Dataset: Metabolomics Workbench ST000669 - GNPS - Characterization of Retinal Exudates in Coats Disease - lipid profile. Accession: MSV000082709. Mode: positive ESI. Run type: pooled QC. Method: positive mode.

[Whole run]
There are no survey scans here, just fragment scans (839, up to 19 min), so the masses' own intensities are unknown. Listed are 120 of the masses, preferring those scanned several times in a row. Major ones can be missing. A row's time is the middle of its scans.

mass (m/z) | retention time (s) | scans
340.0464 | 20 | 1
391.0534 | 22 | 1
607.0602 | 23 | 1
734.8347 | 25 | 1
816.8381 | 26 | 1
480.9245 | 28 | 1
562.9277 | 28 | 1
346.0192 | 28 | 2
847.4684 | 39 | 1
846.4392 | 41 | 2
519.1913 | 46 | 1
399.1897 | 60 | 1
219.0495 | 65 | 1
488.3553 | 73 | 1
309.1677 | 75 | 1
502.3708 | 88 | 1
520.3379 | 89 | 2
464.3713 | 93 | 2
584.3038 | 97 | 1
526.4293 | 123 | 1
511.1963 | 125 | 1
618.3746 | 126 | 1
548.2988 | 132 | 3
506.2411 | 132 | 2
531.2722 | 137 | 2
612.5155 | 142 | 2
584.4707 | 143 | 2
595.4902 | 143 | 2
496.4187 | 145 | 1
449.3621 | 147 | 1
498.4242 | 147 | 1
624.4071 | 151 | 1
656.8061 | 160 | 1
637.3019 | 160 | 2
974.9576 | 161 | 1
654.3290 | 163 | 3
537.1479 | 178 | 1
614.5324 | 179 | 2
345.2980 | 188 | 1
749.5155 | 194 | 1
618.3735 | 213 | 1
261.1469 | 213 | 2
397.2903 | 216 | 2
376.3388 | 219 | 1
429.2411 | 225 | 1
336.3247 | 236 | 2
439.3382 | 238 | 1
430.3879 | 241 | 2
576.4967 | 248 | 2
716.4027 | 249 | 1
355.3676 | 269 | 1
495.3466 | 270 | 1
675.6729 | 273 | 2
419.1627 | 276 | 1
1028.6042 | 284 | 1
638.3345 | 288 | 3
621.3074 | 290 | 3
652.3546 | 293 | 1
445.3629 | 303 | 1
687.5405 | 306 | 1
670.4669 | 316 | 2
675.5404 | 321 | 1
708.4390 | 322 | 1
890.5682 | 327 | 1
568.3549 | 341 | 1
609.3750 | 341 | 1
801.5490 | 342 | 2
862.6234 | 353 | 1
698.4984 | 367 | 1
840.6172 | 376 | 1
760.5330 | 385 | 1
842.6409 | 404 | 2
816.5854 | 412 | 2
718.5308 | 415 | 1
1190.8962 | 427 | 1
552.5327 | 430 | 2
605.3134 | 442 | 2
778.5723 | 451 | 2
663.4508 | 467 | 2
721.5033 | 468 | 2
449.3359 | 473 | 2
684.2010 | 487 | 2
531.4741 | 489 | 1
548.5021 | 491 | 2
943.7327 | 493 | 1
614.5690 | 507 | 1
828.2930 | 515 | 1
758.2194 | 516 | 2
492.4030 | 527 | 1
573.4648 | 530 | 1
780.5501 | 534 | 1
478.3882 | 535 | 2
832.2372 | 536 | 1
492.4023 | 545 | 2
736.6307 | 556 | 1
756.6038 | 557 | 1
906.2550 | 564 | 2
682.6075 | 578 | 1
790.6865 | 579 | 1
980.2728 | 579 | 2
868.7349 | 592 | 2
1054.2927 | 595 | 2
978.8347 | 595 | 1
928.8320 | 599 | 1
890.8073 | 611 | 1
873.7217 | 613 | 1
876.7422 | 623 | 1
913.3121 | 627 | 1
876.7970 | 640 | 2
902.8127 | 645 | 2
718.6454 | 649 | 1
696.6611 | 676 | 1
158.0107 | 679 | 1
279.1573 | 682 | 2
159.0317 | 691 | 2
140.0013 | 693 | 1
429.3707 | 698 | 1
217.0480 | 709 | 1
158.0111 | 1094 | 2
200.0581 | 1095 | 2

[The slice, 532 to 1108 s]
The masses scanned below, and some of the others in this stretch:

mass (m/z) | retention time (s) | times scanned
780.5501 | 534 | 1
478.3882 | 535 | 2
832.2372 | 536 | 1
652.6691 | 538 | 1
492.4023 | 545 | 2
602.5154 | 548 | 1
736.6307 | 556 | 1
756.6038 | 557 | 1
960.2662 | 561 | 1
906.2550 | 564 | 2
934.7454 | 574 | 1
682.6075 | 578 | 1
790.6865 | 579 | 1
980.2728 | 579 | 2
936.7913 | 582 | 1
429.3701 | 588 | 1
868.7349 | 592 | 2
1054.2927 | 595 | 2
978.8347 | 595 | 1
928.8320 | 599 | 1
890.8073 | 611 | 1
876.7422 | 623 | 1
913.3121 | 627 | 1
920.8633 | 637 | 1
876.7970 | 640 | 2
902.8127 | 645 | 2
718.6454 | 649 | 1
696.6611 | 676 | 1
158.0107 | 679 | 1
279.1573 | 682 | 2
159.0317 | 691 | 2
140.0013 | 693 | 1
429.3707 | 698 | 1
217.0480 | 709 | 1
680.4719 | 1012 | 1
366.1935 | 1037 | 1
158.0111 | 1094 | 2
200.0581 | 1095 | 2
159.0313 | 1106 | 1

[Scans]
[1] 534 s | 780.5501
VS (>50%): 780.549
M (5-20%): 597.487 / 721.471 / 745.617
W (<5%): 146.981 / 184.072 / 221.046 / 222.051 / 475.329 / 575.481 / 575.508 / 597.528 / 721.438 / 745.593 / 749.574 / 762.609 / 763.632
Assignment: Best ion formula, uncertain: C42H80NNaO8P+. The call may need more than this one scan.

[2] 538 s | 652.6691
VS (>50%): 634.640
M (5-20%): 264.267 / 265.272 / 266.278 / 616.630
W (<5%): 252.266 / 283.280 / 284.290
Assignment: Formula candidates: C46H86N+ 0.26.

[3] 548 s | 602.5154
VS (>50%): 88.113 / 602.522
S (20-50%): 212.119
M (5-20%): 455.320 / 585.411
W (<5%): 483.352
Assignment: Small ions: 88.113 C5H14N+. Formula candidates: C38H68NO4+ 0.15.

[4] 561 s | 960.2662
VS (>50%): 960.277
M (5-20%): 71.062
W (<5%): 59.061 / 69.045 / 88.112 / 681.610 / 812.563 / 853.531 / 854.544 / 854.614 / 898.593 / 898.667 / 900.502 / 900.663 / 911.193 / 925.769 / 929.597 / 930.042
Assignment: Small ions: 88.112 C5H14N+, 69.045 C3H5N2+, 59.061 C2H7N2+.

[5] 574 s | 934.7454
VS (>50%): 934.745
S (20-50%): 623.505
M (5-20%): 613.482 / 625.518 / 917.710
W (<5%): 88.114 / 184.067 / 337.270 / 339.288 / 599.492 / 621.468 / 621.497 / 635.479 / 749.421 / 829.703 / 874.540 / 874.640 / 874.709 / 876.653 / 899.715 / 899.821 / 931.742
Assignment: Ion C59H100NO7+, likely [M+NH4]+ of C59H96O7; structure open. Likely class: Glycerolipids.

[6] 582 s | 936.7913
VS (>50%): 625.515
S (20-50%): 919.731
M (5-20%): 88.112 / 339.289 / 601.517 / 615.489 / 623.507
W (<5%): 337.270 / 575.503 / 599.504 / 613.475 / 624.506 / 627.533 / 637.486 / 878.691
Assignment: Ion C60H106NO6+, likely [M+NH4]+ of C60H102O6; structure open.

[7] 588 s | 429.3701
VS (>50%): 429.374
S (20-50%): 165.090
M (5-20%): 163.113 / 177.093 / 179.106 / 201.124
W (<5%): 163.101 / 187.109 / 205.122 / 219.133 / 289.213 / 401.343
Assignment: Best ion formula, uncertain: C29H49O2+. A better scan would help confirm this.

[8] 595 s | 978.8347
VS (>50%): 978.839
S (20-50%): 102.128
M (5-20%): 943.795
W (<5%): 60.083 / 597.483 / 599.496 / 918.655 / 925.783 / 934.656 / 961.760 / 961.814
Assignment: Losses from the precursor: NH3 to 961.814. Small ions: 102.128 C6H16N+.

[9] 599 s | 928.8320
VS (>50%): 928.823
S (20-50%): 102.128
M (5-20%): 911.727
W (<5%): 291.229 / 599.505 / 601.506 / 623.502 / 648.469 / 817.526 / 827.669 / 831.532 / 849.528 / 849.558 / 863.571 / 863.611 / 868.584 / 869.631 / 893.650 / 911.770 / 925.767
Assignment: Best ion formula, uncertain: C59H110NO6+. Likely class: Glycerolipids.

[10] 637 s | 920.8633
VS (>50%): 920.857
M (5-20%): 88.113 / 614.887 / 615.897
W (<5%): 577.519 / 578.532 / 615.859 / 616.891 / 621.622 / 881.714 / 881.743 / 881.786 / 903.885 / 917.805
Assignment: Best ion formula, uncertain: C58H114NO6+.

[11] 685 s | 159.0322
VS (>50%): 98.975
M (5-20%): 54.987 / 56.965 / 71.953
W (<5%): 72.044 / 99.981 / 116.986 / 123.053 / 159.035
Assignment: Reads as inorganic or metal-containing ion.

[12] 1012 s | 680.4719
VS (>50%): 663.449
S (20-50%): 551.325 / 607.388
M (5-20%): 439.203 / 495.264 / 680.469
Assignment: Losses from the precursor: NH3 to 663.449. Likely Tris(2,4-di-tert-butylphenyl)phosphate, CC(C)(C)c1ccc(OP(=O)(Oc2ccc(C(C)(C)C)cc2C(C)(C)C)Oc2ccc(C(C)(C)C)cc2C(C)(C)C)c(C(C)(C)C)c1 or a close isomer (C42H63O4P, [M+NH4]+). Likely class: Organic phosphoric acids and derivatives.
Possible structures for C42H63O4P [M+NH4]+ (probability):
Tris(2,4-di-tert-butylphenyl)phosphate, CC(C)(C)c1ccc(OP(=O)(Oc2ccc(C(C)(C)C)cc2C(C)(C)C)Oc2ccc(C(C)(C)C)cc2C(C)(C)C)c(C(C)(C)C)c1 (0.36)
tris(3,5-ditert-butylphenyl) phosphate, CC(C)(C)c1cc(OP(=O)(Oc2cc(C(C)(C)C)cc(C(C)(C)C)c2)Oc2cc(C(C)(C)C)cc(C(C)(C)C)c2)cc(C(C)(C)C)c1 (0.04)
not listed (0.60)

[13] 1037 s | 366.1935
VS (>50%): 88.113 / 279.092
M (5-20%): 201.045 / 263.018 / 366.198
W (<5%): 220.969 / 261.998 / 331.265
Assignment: Small ions: 88.113 C5H14N+. Formula candidates: C25H24N3+ 0.18.

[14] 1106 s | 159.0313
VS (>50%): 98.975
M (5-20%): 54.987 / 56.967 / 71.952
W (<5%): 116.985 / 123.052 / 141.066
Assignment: Reads as inorganic or metal-containing ion.

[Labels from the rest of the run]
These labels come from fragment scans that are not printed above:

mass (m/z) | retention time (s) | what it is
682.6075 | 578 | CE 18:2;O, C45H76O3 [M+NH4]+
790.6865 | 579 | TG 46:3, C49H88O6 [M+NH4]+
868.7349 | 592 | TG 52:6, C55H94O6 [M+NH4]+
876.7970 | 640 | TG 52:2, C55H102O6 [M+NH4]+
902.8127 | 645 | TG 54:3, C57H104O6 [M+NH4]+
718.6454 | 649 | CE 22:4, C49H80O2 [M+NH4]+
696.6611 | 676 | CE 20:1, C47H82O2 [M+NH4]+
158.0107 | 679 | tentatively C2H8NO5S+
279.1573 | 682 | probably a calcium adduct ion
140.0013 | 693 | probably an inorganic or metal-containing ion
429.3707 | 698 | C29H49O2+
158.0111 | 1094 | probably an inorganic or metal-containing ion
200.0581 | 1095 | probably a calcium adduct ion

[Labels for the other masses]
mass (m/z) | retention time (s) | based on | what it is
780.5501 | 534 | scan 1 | tentatively C42H80NNaO8P+
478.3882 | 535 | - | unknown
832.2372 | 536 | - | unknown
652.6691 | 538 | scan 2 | unknown
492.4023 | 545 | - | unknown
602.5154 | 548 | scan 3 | unknown
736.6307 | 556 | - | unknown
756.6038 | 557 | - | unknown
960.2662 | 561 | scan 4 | unknown
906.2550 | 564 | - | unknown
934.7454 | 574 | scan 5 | probably C59H96O7 [M+NH4]+
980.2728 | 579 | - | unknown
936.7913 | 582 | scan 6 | probably C60H102O6 [M+NH4]+
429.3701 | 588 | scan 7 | tentatively C29H49O2+
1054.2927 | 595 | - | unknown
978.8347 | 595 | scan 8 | unknown
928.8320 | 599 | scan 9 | tentatively C59H110NO6+
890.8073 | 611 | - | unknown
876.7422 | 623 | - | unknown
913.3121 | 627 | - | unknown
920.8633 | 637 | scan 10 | tentatively C58H114NO6+
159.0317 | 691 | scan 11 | probably an inorganic or metal-containing ion
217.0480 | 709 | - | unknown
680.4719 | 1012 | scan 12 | likely Tris(2,4-di-tert-butylphenyl)phosphate or an isomer, C42H63O4P [M+NH4]+, usually a lab contaminant
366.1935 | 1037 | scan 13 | unknown
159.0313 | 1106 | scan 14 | probably an inorganic or metal-containing ion